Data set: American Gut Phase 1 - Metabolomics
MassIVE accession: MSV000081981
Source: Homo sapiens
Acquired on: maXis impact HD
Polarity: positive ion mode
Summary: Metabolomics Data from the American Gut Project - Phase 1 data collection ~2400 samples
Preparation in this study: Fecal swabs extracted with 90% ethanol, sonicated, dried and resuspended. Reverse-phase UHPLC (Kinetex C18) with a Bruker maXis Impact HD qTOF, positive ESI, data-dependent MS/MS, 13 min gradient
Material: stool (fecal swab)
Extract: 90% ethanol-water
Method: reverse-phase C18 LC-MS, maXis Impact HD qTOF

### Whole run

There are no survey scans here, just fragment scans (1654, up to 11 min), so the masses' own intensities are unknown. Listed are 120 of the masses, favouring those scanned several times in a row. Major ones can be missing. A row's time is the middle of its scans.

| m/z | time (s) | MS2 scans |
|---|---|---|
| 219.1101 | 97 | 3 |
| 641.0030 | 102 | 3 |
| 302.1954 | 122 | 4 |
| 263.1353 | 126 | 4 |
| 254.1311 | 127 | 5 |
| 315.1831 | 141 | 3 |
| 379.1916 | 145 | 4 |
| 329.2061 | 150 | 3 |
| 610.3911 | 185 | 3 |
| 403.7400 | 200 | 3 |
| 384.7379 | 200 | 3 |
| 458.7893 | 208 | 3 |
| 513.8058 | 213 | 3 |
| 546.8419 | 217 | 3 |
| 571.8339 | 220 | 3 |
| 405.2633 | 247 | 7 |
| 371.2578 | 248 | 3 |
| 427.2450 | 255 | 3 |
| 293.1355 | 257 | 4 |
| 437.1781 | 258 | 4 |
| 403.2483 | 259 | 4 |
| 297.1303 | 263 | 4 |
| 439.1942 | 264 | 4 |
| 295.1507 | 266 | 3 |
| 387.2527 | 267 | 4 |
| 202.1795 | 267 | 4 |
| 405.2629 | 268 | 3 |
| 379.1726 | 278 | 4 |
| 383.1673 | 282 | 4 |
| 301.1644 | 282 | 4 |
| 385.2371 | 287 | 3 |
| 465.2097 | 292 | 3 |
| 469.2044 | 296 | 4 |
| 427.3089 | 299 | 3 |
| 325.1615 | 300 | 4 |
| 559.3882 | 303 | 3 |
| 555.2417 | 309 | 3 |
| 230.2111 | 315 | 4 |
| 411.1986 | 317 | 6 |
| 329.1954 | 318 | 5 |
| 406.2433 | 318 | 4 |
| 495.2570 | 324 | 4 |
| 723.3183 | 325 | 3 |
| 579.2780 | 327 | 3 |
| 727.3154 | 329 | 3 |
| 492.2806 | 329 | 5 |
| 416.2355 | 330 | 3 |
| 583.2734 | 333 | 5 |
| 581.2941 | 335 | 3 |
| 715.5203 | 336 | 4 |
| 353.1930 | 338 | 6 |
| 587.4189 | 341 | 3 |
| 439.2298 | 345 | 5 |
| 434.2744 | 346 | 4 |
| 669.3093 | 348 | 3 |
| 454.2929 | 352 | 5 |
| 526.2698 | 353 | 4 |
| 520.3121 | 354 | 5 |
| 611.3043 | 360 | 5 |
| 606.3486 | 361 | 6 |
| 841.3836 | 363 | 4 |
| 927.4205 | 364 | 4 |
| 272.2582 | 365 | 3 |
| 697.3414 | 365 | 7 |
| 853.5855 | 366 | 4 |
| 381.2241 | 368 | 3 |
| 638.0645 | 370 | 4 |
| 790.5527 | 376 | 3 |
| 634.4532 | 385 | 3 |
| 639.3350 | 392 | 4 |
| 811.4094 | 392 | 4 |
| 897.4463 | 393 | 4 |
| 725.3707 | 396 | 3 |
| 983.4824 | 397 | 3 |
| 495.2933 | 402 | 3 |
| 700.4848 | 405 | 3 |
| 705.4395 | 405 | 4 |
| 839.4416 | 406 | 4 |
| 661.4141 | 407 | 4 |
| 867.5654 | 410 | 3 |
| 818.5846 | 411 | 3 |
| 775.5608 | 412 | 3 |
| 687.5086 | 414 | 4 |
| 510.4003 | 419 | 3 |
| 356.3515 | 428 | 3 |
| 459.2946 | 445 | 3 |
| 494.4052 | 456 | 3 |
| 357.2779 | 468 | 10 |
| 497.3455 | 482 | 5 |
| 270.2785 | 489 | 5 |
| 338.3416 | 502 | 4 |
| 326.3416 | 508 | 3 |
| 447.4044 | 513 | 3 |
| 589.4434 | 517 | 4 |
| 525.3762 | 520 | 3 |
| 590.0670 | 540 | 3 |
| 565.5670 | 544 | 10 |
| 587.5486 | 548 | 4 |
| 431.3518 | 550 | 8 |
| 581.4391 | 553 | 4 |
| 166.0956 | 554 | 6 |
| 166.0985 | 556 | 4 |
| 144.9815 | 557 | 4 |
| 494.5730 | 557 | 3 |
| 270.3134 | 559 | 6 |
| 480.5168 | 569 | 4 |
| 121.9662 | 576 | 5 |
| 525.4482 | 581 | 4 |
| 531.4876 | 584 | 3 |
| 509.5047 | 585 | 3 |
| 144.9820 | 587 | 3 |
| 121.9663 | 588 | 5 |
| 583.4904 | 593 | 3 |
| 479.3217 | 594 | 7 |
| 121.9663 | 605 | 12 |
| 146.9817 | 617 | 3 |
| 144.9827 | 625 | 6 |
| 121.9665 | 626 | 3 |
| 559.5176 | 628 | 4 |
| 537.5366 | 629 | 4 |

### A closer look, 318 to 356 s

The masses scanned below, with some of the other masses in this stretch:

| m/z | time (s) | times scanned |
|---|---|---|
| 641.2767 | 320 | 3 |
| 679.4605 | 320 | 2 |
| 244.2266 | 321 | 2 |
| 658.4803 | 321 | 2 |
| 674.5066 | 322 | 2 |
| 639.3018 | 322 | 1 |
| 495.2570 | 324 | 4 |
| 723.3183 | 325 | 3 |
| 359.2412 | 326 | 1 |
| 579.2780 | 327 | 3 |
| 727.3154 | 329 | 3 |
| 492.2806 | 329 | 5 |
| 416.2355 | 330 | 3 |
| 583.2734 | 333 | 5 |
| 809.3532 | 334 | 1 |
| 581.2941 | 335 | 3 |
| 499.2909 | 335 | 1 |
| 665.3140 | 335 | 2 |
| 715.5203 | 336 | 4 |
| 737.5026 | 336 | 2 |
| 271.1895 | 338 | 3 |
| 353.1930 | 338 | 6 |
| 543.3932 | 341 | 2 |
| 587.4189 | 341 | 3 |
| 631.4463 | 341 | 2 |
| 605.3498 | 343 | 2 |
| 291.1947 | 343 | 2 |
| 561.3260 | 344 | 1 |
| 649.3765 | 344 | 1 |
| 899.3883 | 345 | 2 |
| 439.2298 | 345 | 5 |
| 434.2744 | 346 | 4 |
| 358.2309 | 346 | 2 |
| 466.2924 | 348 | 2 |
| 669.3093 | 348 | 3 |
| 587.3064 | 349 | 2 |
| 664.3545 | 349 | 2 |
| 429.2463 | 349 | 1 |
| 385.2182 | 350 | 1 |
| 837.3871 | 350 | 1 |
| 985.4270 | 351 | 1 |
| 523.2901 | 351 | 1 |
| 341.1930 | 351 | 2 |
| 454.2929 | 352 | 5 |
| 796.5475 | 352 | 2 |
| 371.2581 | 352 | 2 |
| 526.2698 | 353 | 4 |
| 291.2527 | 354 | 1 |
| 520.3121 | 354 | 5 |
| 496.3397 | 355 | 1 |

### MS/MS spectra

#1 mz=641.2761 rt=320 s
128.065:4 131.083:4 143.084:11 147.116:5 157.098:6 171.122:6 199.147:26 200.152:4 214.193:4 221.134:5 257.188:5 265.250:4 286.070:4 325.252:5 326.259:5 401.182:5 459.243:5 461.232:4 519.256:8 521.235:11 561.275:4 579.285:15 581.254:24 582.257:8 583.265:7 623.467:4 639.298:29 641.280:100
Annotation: Best ion formula, uncertain: C29H46NaO14+. This scan alone may not settle the call.
Peak assignments: m/z 147.116 C11H15+; m/z 199.147 C15H19+; m/z 265.250 C16H34NaO+; m/z 286.070 C12H14O8+•; m/z 325.252 C23H33O+; m/z 401.182 C19H29O9+; m/z 459.243 C19H39O12+; m/z 581.254 C27H42NaO12+ (loss of C2H4O2); m/z 641.280 C29H46NaO14+ (precursor)

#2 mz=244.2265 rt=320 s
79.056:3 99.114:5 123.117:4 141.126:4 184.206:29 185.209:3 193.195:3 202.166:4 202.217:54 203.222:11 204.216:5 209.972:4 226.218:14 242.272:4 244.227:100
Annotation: [M+H]+ of C14H29NO2; probably N-lauroylethanolamine, CCCCCCCCCCCC(=O)NCCO or a near isomer. This scan alone may not settle the call.
Peak assignments: m/z 123.117 C9H15+; m/z 184.206 C12H26N+ (loss of C2H4O2); m/z 202.217 C12H28NO+ (loss of C2H2O); m/z 244.227 C14H30NO2+ (precursor)

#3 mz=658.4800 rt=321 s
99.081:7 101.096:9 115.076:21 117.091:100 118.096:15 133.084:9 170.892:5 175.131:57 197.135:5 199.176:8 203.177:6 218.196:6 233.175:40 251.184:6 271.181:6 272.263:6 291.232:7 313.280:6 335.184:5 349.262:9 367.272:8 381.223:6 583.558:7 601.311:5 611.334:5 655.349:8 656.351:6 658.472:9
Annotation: By mass alone: 117.091 C6H13O2+, 101.096 C6H13O+, 99.081 C6H11O+.

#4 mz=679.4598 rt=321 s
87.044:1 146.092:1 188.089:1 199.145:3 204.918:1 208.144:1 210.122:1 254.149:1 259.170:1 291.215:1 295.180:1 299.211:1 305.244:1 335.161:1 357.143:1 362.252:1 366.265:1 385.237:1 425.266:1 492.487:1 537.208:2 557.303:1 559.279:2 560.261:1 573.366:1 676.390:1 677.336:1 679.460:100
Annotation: Best ion formula, uncertain: C33H68NaO12+. Another ion of the same compound would help confirm this.

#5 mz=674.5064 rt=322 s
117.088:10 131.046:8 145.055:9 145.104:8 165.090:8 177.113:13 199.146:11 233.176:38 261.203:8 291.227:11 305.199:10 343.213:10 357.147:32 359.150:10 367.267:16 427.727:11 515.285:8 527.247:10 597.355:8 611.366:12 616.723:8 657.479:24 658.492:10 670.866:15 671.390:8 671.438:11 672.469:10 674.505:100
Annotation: Best ion formula, uncertain: C33H72NO12+. This scan alone may not settle the call.

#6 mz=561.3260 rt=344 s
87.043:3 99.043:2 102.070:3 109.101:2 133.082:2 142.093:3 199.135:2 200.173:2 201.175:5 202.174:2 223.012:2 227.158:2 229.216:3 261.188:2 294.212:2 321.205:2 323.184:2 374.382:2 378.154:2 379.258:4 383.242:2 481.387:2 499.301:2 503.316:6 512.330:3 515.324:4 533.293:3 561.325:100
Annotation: Composition C26H50NaO11+; not identified further. This scan alone may not settle the call.

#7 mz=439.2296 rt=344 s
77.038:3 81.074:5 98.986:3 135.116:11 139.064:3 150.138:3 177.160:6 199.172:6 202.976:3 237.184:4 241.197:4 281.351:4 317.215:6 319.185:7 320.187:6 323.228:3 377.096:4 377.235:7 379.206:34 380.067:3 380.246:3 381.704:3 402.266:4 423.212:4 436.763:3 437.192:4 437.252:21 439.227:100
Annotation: Best ion formula, uncertain: C21H36NaO8+. This scan alone may not settle the call.

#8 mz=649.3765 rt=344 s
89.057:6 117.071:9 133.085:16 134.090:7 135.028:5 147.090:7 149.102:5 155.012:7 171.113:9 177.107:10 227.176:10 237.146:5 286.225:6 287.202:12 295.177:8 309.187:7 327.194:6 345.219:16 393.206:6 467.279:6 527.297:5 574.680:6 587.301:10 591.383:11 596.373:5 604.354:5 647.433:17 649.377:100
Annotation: Best ion formula, uncertain: C30H58NaO13+. This scan alone may not settle the call.

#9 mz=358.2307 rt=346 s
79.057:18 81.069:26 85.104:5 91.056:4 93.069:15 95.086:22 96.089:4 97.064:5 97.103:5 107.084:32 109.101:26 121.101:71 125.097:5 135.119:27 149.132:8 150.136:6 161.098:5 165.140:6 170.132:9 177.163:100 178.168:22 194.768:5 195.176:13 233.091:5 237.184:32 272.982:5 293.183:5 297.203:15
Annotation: By mass alone: 149.132 C11H17+, 121.101 C9H13+, 109.101 C8H13+, 95.086 C7H11+, 93.069 C7H9+, 81.069 C6H9+.

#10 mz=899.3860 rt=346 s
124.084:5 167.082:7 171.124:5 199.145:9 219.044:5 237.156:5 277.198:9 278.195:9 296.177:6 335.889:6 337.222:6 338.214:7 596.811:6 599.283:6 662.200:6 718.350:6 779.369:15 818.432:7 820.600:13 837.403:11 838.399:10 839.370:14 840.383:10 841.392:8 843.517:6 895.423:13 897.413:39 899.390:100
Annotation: Best ion formula, uncertain: C41H64NaO20+. This scan alone may not settle the call.

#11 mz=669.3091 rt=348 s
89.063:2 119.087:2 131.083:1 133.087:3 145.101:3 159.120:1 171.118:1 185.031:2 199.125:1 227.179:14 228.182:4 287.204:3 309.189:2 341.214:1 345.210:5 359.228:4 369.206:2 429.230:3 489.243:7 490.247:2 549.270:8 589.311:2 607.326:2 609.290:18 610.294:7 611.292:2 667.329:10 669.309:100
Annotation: Best ion formula, uncertain: C31H50NaO14+.
Peak assignments: m/z 145.101 C11H13+; m/z 227.179 C17H23+; m/z 309.189 C14H29O7+; m/z 429.230 C18H37O11+; m/z 489.243 C25H38NaO8+; m/z 549.270 C29H41O10+; m/z 669.309 C31H50NaO14+ (precursor)

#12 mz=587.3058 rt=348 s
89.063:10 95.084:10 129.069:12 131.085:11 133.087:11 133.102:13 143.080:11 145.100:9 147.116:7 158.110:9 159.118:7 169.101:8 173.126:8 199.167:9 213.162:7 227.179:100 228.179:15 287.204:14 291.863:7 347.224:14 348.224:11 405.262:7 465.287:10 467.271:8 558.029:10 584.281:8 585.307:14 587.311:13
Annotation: Best ion formula, uncertain: C29H47O12+. This scan alone may not settle the call.

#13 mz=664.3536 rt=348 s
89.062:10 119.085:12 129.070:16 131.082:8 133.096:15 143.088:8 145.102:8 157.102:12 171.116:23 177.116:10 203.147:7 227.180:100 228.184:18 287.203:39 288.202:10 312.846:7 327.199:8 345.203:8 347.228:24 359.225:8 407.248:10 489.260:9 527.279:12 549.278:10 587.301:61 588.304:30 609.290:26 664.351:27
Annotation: Best ion formula, uncertain: C31H54NO14+. Another ion of the same compound would help confirm this.
Peak assignments: m/z 119.085 C9H11+; m/z 129.070 C10H9+; m/z 171.116 C13H15+; m/z 227.180 C17H23+; m/z 327.199 C14H31O8+; m/z 549.278 C25H43NO12+•; m/z 664.351 C31H54NO14+ (precursor)

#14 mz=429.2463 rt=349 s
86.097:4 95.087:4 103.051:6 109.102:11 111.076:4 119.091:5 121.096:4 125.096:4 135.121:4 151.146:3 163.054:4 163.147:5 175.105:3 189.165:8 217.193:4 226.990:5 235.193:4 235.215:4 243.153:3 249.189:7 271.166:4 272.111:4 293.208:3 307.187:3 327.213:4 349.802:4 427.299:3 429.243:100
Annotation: By mass alone: 163.147 C12H19+, 125.096 C8H13O+, 121.096 C4H13N2O2+, 109.102 C8H13+, 86.097 C5H12N+. Often a marker: 86.097 (leucine or isoleucine immonium); isomers are possible.

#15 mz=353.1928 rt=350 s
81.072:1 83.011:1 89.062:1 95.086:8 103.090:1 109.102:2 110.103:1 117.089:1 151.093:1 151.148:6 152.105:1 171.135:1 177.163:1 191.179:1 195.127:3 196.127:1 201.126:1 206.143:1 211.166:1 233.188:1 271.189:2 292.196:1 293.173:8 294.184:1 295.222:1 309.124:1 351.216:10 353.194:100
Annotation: Composition C17H30NaO6+; not identified further. This scan alone may not settle the call.
Peak assignments: m/z 95.086 C7H11+; m/z 151.148 C11H19+; m/z 177.163 C13H21+; m/z 191.179 C14H23+; m/z 201.126 C14H17O+; m/z 211.166 C11H24NaO2+; m/z 233.188 C14H26NaO+; m/z 271.189 C15H27O4+ (loss of C2H3NaO2); m/z 353.194 C17H30NaO6+ (precursor)

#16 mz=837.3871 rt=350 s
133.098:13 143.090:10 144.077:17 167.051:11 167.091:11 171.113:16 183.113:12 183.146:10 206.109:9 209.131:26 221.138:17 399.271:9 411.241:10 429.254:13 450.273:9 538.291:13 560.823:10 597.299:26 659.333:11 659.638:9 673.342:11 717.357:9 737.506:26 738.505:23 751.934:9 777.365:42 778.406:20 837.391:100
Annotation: Precursor loses C2H4O2 to 777.365.

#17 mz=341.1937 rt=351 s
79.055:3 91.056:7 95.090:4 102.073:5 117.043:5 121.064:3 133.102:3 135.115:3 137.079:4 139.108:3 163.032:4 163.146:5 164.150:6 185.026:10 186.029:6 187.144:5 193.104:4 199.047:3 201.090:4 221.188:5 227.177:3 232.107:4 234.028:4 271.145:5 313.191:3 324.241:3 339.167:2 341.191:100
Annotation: By mass alone: 79.055 C6H7+.

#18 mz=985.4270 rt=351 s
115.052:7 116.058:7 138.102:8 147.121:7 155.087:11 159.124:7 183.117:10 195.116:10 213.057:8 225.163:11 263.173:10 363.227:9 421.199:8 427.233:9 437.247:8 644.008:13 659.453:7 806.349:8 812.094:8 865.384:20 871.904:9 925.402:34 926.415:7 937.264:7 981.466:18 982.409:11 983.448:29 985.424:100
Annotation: Precursor loses C2H4O2 to 925.402. By mass alone: 138.102 C7H12N3+.

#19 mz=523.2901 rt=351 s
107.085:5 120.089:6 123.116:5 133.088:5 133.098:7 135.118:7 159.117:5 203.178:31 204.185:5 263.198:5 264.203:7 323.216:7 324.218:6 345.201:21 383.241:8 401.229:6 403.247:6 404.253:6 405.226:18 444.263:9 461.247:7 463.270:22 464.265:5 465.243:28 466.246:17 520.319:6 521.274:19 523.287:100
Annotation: Ion C26H44NaO9+, likely [M+Na]+ of C26H44O9; structure open.
Peak assignments: m/z 107.085 C8H11+; m/z 123.116 C9H15+; m/z 159.117 C12H15+; m/z 203.178 C15H23+; m/z 263.198 C15H28NaO2+; m/z 403.247 C24H35O5+; m/z 463.270 C26H39O7+; m/z 465.243 C23H38NaO8+ (loss of C3H6O); m/z 523.287 C26H44NaO9+ (precursor)

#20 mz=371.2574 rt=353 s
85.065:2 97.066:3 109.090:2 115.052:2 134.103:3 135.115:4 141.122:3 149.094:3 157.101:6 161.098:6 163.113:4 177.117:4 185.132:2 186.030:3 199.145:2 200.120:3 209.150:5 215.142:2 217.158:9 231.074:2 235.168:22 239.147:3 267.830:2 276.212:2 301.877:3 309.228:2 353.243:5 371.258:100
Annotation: Composition C24H35O3+; not identified further.

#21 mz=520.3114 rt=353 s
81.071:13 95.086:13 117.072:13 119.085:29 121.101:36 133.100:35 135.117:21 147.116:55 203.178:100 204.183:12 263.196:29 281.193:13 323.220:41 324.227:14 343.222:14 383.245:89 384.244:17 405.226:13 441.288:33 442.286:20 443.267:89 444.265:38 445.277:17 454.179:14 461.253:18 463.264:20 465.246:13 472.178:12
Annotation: Composition C25H46NO10+; not identified further. This scan alone may not settle the call.
Peak assignments: m/z 95.086 C7H11+; m/z 119.085 C9H11+; m/z 121.101 C9H13+; m/z 135.117 C10H15+; m/z 147.116 C11H15+; m/z 203.178 C15H23+; m/z 323.220 C19H31O4+; m/z 324.227 C19H32O4+•; m/z 383.245 C24H33NO3+•; m/z 405.226 C23H33O6+; m/z 445.277 C23H41O8+ (loss of C2H5NO2)

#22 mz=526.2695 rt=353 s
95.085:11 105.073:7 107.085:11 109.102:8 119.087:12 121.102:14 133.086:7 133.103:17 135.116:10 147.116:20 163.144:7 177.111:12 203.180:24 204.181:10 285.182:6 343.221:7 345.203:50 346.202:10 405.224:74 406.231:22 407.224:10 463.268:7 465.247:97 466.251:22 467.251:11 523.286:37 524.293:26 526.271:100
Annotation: By mass alone: 163.144 C7H19N2O2+, 147.116 C11H15+, 135.116 C10H15+, 121.102 C9H13+, 107.085 C8H11+, 95.085 C7H11+.

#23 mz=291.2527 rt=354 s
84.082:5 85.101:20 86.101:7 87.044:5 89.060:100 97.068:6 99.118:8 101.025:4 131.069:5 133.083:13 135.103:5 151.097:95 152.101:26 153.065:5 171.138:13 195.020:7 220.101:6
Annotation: Ion C16H35O4+, likely [M+H]+ of C16H34O4; structure open. Likely class: Organooxygen compounds. This scan alone may not settle the call.
Peak assignments: m/z 85.101 C6H13+; m/z 87.044 C4H7O2+; m/z 99.118 C7H15+; m/z 131.069 C6H11O3+; m/z 151.097 C6H15O4+
Chance of each structure for C16H34O4 [M+H]+: 2-[2-(2-decoxyethoxy)ethoxy]ethanol, CCCCCCCCCCOCCOCCOCCO 0.39; not listed 0.61

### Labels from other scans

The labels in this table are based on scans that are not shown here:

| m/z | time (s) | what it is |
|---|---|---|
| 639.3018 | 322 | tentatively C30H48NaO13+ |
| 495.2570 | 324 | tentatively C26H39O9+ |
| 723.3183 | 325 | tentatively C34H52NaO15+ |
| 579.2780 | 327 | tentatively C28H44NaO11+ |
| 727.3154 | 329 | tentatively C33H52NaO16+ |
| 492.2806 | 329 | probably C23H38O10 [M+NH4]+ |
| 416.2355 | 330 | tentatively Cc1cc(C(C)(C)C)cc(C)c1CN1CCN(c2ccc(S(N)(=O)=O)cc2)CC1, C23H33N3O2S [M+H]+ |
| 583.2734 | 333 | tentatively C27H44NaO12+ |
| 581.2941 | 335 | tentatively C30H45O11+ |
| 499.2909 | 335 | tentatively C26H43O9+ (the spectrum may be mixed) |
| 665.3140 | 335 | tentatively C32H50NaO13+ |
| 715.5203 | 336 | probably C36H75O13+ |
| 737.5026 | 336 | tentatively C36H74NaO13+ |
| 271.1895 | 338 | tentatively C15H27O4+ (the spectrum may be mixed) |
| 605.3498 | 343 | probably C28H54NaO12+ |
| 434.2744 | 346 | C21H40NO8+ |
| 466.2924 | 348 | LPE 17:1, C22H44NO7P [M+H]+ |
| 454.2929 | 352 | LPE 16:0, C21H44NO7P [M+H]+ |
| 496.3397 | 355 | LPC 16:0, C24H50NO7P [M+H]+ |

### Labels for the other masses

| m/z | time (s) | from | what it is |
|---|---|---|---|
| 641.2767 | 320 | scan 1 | tentatively C29H46NaO14+ |
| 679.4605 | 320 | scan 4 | tentatively C33H68NaO12+ |
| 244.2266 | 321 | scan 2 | likely N-lauroylethanolamine or an isomer, C14H29NO2 [M+H]+ |
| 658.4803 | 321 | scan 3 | not assigned |
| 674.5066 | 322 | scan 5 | tentatively C33H72NO12+ |
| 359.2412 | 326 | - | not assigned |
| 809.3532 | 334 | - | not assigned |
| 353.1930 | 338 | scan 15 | probably C17H30NaO6+ |
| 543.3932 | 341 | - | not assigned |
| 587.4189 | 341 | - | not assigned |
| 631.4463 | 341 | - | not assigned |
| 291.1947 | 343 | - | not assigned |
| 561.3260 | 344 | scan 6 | probably C26H50NaO11+ |
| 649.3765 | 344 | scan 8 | tentatively C30H58NaO13+ |
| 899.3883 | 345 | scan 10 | tentatively C41H64NaO20+ |
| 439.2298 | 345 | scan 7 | tentatively C21H36NaO8+ |
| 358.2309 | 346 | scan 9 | not assigned |
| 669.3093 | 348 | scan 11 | tentatively C31H50NaO14+ |
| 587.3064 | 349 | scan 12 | tentatively C29H47O12+ |
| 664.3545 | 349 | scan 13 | tentatively C31H54NO14+ |
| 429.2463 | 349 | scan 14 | not assigned |
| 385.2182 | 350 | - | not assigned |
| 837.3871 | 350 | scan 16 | not assigned |
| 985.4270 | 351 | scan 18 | not assigned |
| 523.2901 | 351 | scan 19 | probably C26H44O9 [M+Na]+ |
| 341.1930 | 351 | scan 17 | not assigned |
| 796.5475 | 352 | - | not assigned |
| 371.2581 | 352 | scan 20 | probably C24H35O3+ |
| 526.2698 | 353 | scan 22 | not assigned |
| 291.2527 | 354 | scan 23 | probably C16H34O4 [M+H]+ |
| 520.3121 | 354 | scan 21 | probably C25H46NO10+ |